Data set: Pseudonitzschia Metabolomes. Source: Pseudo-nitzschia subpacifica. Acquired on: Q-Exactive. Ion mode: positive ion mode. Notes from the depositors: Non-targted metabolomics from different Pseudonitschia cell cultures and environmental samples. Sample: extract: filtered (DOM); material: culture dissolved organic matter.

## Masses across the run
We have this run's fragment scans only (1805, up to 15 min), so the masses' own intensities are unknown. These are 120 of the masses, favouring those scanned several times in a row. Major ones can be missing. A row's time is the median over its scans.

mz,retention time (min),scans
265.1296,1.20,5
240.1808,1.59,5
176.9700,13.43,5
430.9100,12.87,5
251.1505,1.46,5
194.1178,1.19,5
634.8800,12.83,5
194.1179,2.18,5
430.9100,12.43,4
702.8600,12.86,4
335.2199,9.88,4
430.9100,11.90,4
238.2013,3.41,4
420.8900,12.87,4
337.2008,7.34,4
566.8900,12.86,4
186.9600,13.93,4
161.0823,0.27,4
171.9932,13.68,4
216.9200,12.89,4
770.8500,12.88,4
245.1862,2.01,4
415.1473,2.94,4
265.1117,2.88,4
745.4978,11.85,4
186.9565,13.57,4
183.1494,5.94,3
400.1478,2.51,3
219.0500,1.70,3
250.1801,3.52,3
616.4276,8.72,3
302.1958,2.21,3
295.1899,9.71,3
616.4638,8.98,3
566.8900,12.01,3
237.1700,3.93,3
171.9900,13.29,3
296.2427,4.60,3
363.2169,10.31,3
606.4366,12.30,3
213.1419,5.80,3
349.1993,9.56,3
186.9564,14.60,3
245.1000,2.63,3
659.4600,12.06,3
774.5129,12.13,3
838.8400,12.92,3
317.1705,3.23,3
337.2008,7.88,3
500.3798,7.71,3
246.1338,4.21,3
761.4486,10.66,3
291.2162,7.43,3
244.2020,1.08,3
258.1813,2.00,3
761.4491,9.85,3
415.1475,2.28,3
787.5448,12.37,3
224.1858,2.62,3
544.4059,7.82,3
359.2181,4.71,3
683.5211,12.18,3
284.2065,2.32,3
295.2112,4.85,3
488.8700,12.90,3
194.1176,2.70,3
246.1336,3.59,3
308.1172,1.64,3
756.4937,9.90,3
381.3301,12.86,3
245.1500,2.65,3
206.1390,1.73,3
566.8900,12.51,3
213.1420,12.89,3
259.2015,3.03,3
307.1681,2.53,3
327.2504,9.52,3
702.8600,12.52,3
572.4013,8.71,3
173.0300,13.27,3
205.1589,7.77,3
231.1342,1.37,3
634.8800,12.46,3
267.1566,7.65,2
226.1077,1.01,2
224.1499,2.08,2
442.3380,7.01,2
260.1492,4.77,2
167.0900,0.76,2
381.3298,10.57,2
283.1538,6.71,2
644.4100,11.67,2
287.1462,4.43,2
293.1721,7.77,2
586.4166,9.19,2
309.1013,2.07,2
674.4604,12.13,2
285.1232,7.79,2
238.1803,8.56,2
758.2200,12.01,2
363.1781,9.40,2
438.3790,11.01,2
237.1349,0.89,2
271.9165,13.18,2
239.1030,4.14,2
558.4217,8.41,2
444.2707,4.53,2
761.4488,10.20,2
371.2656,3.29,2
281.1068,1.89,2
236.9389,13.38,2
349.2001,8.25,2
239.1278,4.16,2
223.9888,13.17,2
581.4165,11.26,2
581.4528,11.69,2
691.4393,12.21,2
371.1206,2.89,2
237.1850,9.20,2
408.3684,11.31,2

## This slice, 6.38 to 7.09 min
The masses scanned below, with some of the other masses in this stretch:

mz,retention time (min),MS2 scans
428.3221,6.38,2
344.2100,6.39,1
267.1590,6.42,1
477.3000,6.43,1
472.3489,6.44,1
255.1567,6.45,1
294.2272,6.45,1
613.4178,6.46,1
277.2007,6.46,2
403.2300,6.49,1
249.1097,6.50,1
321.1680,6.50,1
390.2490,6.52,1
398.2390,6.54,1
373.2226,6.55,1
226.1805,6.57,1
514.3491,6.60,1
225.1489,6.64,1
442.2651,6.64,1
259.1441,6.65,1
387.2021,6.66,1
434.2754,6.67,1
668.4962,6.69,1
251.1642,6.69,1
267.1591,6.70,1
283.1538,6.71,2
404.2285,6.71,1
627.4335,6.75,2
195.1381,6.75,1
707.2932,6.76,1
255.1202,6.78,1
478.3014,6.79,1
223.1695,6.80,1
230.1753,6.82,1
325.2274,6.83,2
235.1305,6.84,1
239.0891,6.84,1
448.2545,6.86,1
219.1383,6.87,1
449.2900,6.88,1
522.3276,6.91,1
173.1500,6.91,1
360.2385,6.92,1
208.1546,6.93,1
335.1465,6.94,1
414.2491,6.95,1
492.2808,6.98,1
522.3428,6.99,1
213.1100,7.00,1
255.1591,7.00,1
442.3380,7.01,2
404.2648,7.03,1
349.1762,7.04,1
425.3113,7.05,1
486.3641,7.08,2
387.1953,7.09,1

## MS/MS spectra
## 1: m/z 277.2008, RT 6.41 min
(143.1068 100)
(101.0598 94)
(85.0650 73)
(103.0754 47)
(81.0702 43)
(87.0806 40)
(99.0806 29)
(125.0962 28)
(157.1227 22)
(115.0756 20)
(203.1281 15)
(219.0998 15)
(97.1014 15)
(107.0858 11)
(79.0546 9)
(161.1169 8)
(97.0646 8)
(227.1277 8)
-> Tentative composition C14H29O5+. This ion alone may not settle the call.
Peaks:
203.1281: C10H19O4+ (C4H10O lost)
161.1169: C8H17O3+
157.1227: C9H17O2+
143.1068: C8H15O2+
125.0962: C8H13O+
115.0756: C6H11O2+
107.0858: C8H11+
103.0754: C5H11O2+
101.0598: C5H9O2+
99.0806: C6H11O+
97.1014: C7H13+
97.0646: C6H9O+
87.0806: C5H11O+
85.0650: C5H9O+
81.0702: C6H9+
79.0546: C6H7+

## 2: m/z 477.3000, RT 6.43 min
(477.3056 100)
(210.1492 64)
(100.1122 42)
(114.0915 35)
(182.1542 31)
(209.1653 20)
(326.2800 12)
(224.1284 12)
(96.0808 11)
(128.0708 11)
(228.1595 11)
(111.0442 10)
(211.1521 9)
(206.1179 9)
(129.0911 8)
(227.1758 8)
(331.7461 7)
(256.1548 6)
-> Fragments with one fitting formula: 129.0911 C7H13O2+, 128.0708 C6H10NO2+, 114.0915 C6H12NO+, 111.0442 C6H7O2+, 100.1122 C6H14N+, 96.0808 C6H10N+. Ranked ion formulas (unconfirmed): C23H45N2O6S+, score 0.30.

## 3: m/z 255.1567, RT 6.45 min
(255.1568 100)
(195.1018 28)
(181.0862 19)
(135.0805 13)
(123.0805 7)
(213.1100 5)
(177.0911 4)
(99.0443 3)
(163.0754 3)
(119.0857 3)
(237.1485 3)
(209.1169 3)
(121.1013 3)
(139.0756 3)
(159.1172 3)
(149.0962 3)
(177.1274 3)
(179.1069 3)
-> Tentative composition C12H24NaO4+. This ion alone may not settle the call.

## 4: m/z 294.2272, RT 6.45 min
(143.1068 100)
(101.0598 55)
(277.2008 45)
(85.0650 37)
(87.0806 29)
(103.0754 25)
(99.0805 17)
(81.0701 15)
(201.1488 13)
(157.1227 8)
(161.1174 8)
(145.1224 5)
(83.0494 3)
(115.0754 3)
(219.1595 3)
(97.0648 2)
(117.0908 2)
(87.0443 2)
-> Likely formula C14H28O5 ([M+NH4]+, ion C14H32NO5+). Likely class: Organooxygen compounds.
Peaks:
277.2008: C14H29O5+ (NH3 lost)
201.1488: C11H21O3+
161.1174: C8H17O3+
157.1227: C9H17O2+
145.1224: C8H17O2+
143.1068: C8H15O2+
103.0754: C5H11O2+
101.0598: C5H9O2+
99.0805: C6H11O+
87.0806: C5H11O+
85.0650: C5H9O+
81.0701: C6H9+

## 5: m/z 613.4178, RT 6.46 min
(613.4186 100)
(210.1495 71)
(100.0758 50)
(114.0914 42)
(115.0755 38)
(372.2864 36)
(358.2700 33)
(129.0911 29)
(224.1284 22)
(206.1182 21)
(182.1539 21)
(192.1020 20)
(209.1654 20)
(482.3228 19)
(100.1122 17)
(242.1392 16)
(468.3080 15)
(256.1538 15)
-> Likely formula C31H56N4O8 ([M+H]+, ion C31H57N4O8+). Likely class: Fatty Acyls.
Peaks:
613.4186: C31H57N4O8+ precursor
482.3228: C25H44N3O6+
468.3080: C24H42N3O6+
372.2864: C19H38N3O4+
358.2700: C18H36N3O4+
256.1538: C13H22NO4+
242.1392: C12H20NO4+
224.1284: C12H18NO3+
210.1495: C12H20NO2+
209.1654: C12H21N2O+
206.1182: C12H16NO2+
192.1020: C11H14NO2+
182.1539: C11H20NO+
129.0911: C7H13O2+
115.0755: C6H11O2+
114.0914: C6H12NO+
100.1122: C6H14N+
100.0758: C5H10NO+

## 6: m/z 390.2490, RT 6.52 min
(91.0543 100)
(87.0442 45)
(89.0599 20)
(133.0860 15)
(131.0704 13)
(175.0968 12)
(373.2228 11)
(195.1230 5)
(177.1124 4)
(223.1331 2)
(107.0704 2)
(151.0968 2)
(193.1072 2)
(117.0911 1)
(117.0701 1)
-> [M+NH4]+ of C19H32O7, probably OCCOCCOCCOCCOCCOCCOCc1ccccc1. Likely class: Benzene and substituted derivatives.
Peaks:
373.2228: C19H33O7+ (NH3 lost)
195.1230: C8H19O5+ (piece *OCCOCCOCCOCCO)
175.0968: C8H15O4+
133.0860: C6H13O3+ (piece *CCOCCOCCO)
131.0704: C6H11O3+
91.0543: C7H7+ benzyl/tropylium
89.0599: C4H9O2+ (piece *CCOCCO)
87.0442: C4H7O2+
Candidates for C19H32O7 [M+NH4]+, with the chance of each:
OCCOCCOCCOCCOCCOCCOCc1ccccc1 74%
something else 26%

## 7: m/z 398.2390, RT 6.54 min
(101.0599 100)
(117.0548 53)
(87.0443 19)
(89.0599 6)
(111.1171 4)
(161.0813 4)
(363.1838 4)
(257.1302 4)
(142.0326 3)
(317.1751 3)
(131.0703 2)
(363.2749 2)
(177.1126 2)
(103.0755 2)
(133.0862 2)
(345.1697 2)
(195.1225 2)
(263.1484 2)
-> Likely formula C17H32O9 ([M+NH4]+, ion C17H36NO9+).
Peaks:
117.0548: C5H9O3+
111.1171: C8H15+
101.0599: C5H9O2+
89.0599: C4H9O2+
87.0443: C4H7O2+

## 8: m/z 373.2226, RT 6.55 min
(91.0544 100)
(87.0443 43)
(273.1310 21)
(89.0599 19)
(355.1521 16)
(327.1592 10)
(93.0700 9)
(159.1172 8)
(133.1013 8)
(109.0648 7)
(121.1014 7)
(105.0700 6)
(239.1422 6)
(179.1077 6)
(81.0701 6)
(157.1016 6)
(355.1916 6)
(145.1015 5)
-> Appears at about the same time as scan 6, and the two masses fit one molecule, C19H32O7, as [M+NH4]+ there and [M+H]+ here. So this ion is probably C19H33O7+.
Peaks:
179.1077: C11H15O2+
159.1172: C12H15+
157.1016: C12H13+
145.1015: C11H13+
133.1013: C10H13+
121.1014: C9H13+
109.0648: C7H9O+
105.0700: C8H9+
93.0700: C7H9+
91.0544: C7H7+
89.0599: C4H9O2+
87.0443: C4H7O2+
81.0701: C6H9+

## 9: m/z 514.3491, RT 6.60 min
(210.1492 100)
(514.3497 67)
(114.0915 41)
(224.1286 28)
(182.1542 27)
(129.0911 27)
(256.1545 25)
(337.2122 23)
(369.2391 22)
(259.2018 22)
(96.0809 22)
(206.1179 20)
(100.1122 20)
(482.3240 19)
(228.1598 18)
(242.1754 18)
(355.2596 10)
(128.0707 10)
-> Likely formula C26H47N3O7 ([M+H]+, ion C26H48N3O7+). Likely class: Fatty Acyls.
Peaks:
514.3497: C26H48N3O7+ precursor
482.3240: C25H44N3O6+ (CH4O lost)
369.2391: C19H33N2O5+
355.2596: C19H35N2O4+
337.2122: C18H29N2O4+
259.2018: C13H27N2O3+
256.1545: C13H22NO4+
242.1754: C13H24NO3+
228.1598: C12H22NO3+
224.1286: C12H18NO3+
210.1492: C12H20NO2+
206.1179: C12H16NO2+
182.1542: C11H20NO+
129.0911: C7H13O2+
128.0707: C6H10NO2+
114.0915: C6H12NO+
100.1122: C6H14N+
96.0809: C6H10N+
Candidates for C26H47N3O7 [M+H]+, with the chance of each:
COC(=O)CCCCCNC(=O)CCCCCNC(=O)CCCCCNC(=O)CCCCC(=O)OC 46%
something else 54%

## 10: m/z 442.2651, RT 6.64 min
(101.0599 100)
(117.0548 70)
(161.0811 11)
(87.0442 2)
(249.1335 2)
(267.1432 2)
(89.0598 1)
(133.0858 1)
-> Likely formula C19H36O10 ([M+NH4]+, ion C19H40NO10+).
Peaks:
161.0811: C7H13O4+
117.0548: C5H9O3+
101.0599: C5H9O2+

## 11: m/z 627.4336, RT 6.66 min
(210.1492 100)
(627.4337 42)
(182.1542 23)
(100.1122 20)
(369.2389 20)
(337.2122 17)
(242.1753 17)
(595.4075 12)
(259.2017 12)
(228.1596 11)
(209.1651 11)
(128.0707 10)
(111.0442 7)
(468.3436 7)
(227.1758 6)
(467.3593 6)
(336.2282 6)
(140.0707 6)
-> Likely formula C32H58N4O8 ([M+H]+, ion C32H59N4O8+). Likely class: Fatty Acyls.
Peaks:
627.4337: C32H59N4O8+ precursor
595.4075: C31H55N4O7+ (CH4O lost)
468.3436: C25H46N3O5+
369.2389: C19H33N2O5+
337.2122: C18H29N2O4+
336.2282: C18H30N3O3+
259.2017: C13H27N2O3+
242.1753: C13H24NO3+
228.1596: C12H22NO3+
227.1758: C12H23N2O2+
210.1492: C12H20NO2+
209.1651: C12H21N2O+
182.1542: C11H20NO+
140.0707: C7H10NO2+
128.0707: C6H10NO2+
111.0442: C6H7O2+
100.1122: C6H14N+

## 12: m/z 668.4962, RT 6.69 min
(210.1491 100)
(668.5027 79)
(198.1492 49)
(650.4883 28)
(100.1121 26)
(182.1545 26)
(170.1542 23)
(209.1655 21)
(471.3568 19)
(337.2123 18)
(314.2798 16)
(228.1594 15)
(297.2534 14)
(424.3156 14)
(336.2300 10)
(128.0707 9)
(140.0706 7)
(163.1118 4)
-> Fragments with one fitting formula: 170.1542 C10H20NO+, 140.0706 C7H10NO2+, 128.0707 C6H10NO2+, 100.1121 C6H14N+.

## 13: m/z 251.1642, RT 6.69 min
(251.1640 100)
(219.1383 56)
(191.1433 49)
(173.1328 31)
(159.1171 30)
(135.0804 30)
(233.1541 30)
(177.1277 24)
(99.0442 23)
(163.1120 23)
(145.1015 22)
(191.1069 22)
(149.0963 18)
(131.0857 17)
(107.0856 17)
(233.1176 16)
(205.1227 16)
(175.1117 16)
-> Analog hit: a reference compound | CC(C(=O)O)=C1CCC2(C)CCC(=O)C(C)C2C1=O | [M+H]+ | delta -13.9793 | +H2 -O. (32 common, 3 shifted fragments) That gives C15H22O3 ([M+H]+). Most simply a carbonyl reduced to CH2, position undetermined. Treat the relationship as a lead only.
Peaks:
251.1640: C15H23O3+ precursor
233.1541: C15H21O2+ (H2O lost)
219.1383: C14H19O2+ (CH4O lost)
205.1227: C13H17O2+ (C2H6O lost)
191.1433: C13H19O+ (C2H4O2 lost)
191.1069: C12H15O2+ (C3H8O lost)
177.1277: C12H17O+ (C3H6O2 lost)
175.1117: C12H15O+ (C3H8O2 lost)
173.1328: C13H17+ (C2H6O3 lost)
163.1120: C11H15O+ (C4H8O2 lost)
159.1171: C12H15+ (C3H8O3 lost)
149.0963: C10H13O+
145.1015: C11H13+
135.0804: C9H11O+
131.0857: C10H11+
107.0856: C8H11+

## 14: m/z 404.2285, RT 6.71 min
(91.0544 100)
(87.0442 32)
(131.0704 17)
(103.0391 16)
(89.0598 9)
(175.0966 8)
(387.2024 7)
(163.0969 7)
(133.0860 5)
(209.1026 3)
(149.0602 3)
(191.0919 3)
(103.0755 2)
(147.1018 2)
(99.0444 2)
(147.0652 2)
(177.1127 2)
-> Likely formula C19H30O8 ([M+NH4]+, ion C19H34NO8+). Likely class: Benzene and substituted derivatives.
Peaks:
387.2024: C19H31O8+ (NH3 lost)
175.0966: C8H15O4+
163.0969: C7H15O4+
133.0860: C6H13O3+
131.0704: C6H11O3+
103.0391: C4H7O3+
91.0544: C7H7+
89.0598: C4H9O2+
87.0442: C4H7O2+
Candidates for C19H30O8 [M+NH4]+, with the chance of each:
O=C(COCCOCCOCCOCCOCCO)OCc1ccccc1 34%
O=C(O)COCCOCCOCCOCCOCCOCc1ccccc1 28%
something else 38%

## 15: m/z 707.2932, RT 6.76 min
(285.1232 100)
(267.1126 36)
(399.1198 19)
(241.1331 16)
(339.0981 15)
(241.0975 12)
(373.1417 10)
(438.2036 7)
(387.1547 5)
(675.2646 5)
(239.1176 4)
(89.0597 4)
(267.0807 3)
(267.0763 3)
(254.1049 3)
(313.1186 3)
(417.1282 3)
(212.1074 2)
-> Tentative composition C36H43N4O11+.
Peaks:
675.2646: C35H39N4O10+ (CH4O lost)
438.2036: C24H28N3O5+
399.1198: C20H19N2O7+
387.1547: C20H23N2O6+
373.1417: C22H19N3O3+•
339.0981: C18H15N2O5+
285.1232: C16H17N2O3+
267.1126: C16H15N2O2+
241.1331: C15H17N2O+
241.0975: C14H13N2O2+
239.1176: C15H15N2O+

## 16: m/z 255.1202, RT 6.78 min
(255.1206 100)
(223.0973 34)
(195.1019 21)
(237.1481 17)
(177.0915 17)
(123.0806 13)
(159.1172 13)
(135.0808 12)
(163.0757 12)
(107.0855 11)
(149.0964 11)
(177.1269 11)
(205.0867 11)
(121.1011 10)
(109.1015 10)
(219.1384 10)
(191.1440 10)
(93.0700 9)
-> Fragments with one fitting formula: 109.1015 C8H13+, 93.0700 C7H9+.

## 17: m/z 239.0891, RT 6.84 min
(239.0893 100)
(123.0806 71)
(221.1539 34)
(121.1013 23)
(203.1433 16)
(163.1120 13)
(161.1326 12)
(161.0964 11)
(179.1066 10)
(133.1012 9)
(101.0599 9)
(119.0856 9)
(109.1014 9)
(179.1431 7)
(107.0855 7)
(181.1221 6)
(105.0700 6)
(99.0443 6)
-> Tentative composition C10H16NaO5+. The call may need more than this one scan.
Peaks:
239.0893: C10H16NaO5+ precursor
123.0806: C8H11O+
121.1013: C9H13+
119.0856: C9H11+
109.1014: C8H13+
107.0855: C8H11+
105.0700: C8H9+
101.0599: C5H9O2+
99.0443: C5H7O2+

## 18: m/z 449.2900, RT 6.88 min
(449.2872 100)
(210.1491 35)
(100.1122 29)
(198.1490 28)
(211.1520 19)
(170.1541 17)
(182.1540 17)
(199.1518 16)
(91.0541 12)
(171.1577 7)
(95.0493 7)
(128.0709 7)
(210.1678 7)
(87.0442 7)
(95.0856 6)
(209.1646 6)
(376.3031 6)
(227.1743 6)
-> Fragments with one fitting formula: 170.1541 C10H20NO+, 128.0709 C6H10NO2+, 100.1122 C6H14N+, 95.0856 C7H11+, 95.0493 C6H7O+, 91.0541 C7H7+, 87.0442 C4H7O2+.

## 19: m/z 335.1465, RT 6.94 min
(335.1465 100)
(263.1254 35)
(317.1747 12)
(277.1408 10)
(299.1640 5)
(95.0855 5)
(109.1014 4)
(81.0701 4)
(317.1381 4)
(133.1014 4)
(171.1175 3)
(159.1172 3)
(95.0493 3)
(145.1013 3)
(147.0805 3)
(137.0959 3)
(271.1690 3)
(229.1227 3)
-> Tentative composition C16H24NaO6+.
Peaks:
335.1465: C16H24NaO6+ precursor
277.1408: C14H22NaO4+ (C2H2O2 lost)
263.1254: C13H20NaO4+ (C3H4O2 lost)
229.1227: C15H17O2+
171.1175: C13H15+
159.1172: C12H15+
147.0805: C10H11O+
145.1013: C11H13+
137.0959: C9H13O+
133.1014: C10H13+
109.1014: C8H13+
95.0855: C7H11+
95.0493: C6H7O+
81.0701: C6H9+

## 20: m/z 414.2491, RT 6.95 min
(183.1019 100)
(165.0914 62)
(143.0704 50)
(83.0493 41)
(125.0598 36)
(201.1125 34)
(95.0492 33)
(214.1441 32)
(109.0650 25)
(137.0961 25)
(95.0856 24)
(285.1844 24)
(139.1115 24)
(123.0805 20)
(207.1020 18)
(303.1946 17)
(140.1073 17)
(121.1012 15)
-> Likely formula C21H35NO7 ([M+H]+, ion C21H36NO7+).
Peaks:
285.1844: C19H25O2+
214.1441: C11H20NO3+
207.1020: C12H15O3+
201.1125: C10H17O4+
183.1019: C10H15O3+
165.0914: C10H13O2+
143.0704: C7H11O3+
140.1073: C8H14NO+
139.1115: C9H15O+
137.0961: C9H13O+
125.0598: C7H9O2+
123.0805: C8H11O+
121.1012: C9H13+
109.0650: C7H9O+
95.0856: C7H11+
95.0492: C6H7O+
83.0493: C5H7O+

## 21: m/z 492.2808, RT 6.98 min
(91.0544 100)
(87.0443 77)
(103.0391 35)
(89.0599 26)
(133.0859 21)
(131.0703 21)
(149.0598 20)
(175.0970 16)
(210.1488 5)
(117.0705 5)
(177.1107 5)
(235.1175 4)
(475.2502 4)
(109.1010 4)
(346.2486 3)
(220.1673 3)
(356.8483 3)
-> Likely formula C23H38O10 ([M+NH4]+, ion C23H42NO10+). Likely class: Benzene and substituted derivatives.
Peaks:
235.1175: C10H19O6+
210.1488: C12H20NO2+
175.0970: C8H15O4+
149.0598: C9H9O2+
133.0859: C6H13O3+
131.0703: C6H11O3+
117.0705: C9H9+
103.0391: C4H7O3+
91.0544: C7H7+
89.0599: C4H9O2+
87.0443: C4H7O2+
Candidates for C23H38O10 [M+NH4]+, with the chance of each:
O=C(O)COCCOCCOCCOCCOCCOCCOCCOCc1ccccc1 18%
O=C(COCCOCCOCCOCCOCCOCCOCCO)OCc1ccccc1 (in silico) 15%
something else 67%

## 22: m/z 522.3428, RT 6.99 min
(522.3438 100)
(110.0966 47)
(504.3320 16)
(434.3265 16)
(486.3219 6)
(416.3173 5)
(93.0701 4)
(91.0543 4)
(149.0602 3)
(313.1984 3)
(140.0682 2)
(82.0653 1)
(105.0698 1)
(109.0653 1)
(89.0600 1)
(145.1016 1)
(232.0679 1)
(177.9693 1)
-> Ion formula C29H48NO7+; adduct and structure open.
Peaks:
522.3438: C29H48NO7+ precursor
504.3320: C29H46NO6+ (H2O lost)
486.3219: C29H44NO5+ (2 H2O lost)
434.3265: C26H44NO4+ (C3H4O3 lost)
416.3173: C26H42NO3+
149.0602: C9H9O2+
110.0966: C7H12N+
93.0701: C7H9+
91.0543: C7H7+

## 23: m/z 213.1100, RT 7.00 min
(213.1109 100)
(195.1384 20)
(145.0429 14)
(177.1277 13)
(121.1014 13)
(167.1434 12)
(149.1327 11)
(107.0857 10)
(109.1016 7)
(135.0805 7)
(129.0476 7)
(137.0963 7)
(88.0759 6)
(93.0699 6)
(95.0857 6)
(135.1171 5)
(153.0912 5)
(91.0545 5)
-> Tentative composition C9H18NaO4+. A better scan would help confirm this.

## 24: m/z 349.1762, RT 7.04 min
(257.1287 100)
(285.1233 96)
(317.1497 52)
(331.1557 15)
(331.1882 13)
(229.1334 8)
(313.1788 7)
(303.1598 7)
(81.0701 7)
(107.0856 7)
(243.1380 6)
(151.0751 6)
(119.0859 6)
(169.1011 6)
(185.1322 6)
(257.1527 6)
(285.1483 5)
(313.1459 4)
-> Likely formula C18H24N2O5 ([M+H]+, ion C18H25N2O5+).
Peaks:
317.1497: C17H21N2O4+ (CH4O lost)
285.1233: C16H17N2O3+
257.1287: C15H17N2O2+ (C3H8O3 lost)
243.1380: C16H19O2+
229.1334: C14H17N2O+
185.1322: C14H17+
169.1011: C13H13+
151.0751: C9H11O2+
119.0859: C9H11+
107.0856: C8H11+
81.0701: C6H9+

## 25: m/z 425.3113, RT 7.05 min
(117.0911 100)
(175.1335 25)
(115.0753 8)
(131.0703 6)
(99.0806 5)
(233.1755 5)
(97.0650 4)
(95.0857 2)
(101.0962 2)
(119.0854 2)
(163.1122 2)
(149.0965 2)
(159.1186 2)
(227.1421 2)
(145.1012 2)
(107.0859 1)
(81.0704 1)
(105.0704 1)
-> Tentatively PPG (7), CC(O)COC(C)COC(C)COC(C)COC(C)COC(C)COC(C)CO (C21H44O8, [M+H]+). Likely class: Organooxygen compounds.
Peaks:
233.1755: C12H25O4+
175.1335: C9H19O3+
131.0703: C6H11O3+
117.0911: C6H13O2+
115.0753: C6H11O2+
99.0806: C6H11O+
97.0650: C6H9O+
Candidates for C21H44O8 [M+H]+, with the chance of each:
PPG (7), CC(O)COC(C)COC(C)COC(C)COC(C)COC(C)COC(C)CO 67%
CC(O)COCC(C)OCC(C)OCC(C)OCC(C)OCC(C)OCC(C)O 7%
OCCCOCCCOCCCOCCCOCCCOCCCOCCCO 6%
something else 20%

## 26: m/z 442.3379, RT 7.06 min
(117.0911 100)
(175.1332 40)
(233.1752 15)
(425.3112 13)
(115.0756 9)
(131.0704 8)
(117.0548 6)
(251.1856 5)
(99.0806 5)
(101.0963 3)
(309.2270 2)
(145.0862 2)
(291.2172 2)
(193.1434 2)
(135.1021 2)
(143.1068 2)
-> Appears at about the same time as scan 25, and the two masses fit one molecule, C21H44O8, as [M+H]+ there and [M+NH4]+ here. [M+NH4]+ of C21H44O8, probably PPG (7), CC(O)COC(C)COC(C)COC(C)COC(C)COC(C)COC(C)CO. Likely class: Organooxygen compounds.
Peaks:
425.3112: C21H45O8+ (NH3 lost)
251.1856: C12H27O5+
233.1752: C12H25O4+
175.1332: C9H19O3+
131.0704: C6H11O3+
117.0911: C6H13O2+
117.0548: C5H9O3+
115.0756: C6H11O2+
99.0806: C6H11O+
Candidates for C21H44O8 [M+NH4]+, with the chance of each:
PPG (7), CC(O)COC(C)COC(C)COC(C)COC(C)COC(C)COC(C)CO 76%
CC(O)COCC(C)OCC(C)OCC(C)OCC(C)OCC(C)OCC(C)O 4%
something else 20%

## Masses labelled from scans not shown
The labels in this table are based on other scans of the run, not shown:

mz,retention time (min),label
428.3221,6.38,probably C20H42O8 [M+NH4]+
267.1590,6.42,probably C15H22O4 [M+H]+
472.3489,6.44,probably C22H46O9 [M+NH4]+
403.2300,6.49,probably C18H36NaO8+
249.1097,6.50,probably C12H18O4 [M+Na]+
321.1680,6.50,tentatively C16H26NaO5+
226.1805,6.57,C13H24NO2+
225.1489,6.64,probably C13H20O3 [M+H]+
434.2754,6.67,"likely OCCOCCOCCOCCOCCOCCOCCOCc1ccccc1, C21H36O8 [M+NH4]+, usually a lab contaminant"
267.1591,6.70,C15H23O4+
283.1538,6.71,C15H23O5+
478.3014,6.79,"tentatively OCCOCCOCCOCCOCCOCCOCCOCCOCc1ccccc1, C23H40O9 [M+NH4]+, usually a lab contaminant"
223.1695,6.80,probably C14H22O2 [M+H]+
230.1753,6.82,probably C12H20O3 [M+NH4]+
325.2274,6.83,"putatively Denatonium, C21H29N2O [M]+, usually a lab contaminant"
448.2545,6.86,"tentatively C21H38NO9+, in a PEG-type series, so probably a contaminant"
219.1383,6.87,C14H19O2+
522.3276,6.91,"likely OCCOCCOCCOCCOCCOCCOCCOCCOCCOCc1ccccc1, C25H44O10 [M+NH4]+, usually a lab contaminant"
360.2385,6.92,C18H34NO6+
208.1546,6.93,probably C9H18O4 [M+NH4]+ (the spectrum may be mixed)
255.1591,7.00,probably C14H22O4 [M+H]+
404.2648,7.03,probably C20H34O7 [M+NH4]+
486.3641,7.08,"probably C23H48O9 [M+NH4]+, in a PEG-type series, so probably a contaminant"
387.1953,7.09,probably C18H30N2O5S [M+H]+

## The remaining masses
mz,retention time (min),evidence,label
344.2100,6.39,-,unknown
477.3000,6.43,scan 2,unknown
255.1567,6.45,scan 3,tentatively C12H24NaO4+
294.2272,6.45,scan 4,probably C14H28O5 [M+NH4]+
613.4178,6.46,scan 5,probably C31H56N4O8 [M+H]+
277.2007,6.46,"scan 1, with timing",probably [M+H]+ of the molecule that gives 294.2272 (C14H28O5)
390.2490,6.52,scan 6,"likely OCCOCCOCCOCCOCCOCCOCc1ccccc1, C19H32O7 [M+NH4]+, usually a lab contaminant"
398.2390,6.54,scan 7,probably C17H32O9 [M+NH4]+
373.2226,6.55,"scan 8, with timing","probably [M+H]+ of the molecule that gives 390.2490 (likely OCCOCCOCCOCCOCCOCCOCc1ccccc1), usually a lab contaminant"
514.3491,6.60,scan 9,probably C26H47N3O7 [M+H]+
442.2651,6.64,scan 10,probably C19H36O10 [M+NH4]+
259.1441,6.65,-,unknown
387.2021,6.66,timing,"probably [M+H]+ of the molecule that gives 404.2285 (C19H30O8), in a PEG-type series, so probably a contaminant"
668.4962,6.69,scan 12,unknown
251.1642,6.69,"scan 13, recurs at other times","probably C15H22O3 [M+H]+ (perhaps background, or a peak's tail)"
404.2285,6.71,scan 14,"probably C19H30O8 [M+NH4]+, in a PEG-type series, so probably a contaminant"
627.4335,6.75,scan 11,probably C32H58N4O8 [M+H]+
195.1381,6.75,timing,probably [M+H-H2O]+ of the molecule that gives 230.1753 (C12H20O3)
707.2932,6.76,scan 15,tentatively C36H43N4O11+
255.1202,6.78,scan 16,unknown
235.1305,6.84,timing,probably [M+Na]+ of the molecule that gives 230.1753 (C12H20O3)
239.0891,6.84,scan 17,tentatively C10H16NaO5+
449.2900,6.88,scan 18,unknown
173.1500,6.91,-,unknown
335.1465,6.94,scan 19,tentatively C16H24NaO6+
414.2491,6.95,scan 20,probably C21H35NO7 [M+H]+
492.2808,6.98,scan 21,"probably C23H38O10 [M+NH4]+, in a PEG-type series, so probably a contaminant"
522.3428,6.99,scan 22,C29H48NO7+
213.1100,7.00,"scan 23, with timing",probably [M+Na]+ of the molecule that gives 208.1546 (C9H18O4)
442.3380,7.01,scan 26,"likely PPG (7), C21H44O8 [M+NH4]+, usually a lab contaminant"
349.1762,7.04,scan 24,probably C18H24N2O5 [M+H]+
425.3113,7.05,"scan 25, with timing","probably [M+H]+ of the molecule that gives 442.3380 (likely PPG (7)), usually a lab contaminant"

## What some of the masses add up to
- At 6.45 min, 2 masses probably come from one molecule, C14H28O5: 294.2272 [M+NH4]+ and 277.2007 [M+H]+.
- At 6.52 min, 2 masses probably come from one molecule, likely OCCOCCOCCOCCOCCOCCOCc1ccccc1 (C19H32O7), usually a lab contaminant: 390.2490 [M+NH4]+ and 373.2226 [M+H]+.
- At 6.71 min, 2 masses probably come from one molecule, C19H30O8, in a PEG-type series, so probably a contaminant: 404.2285 [M+NH4]+ and 387.2021 [M+H]+.
- At 6.82 min, 3 masses probably come from one molecule, C12H20O3: 230.1753 [M+NH4]+, 235.1305 [M+Na]+ and 195.1381 [M+H-H2O]+.
- At 6.93 min, 2 masses probably come from one molecule, C9H18O4: 208.1546 [M+NH4]+ and 213.1100 [M+Na]+.
- At 7.01 min, 2 masses probably come from one molecule, likely PPG (7) (C21H44O8), usually a lab contaminant: 442.3380 [M+NH4]+ and 425.3113 [M+H]+.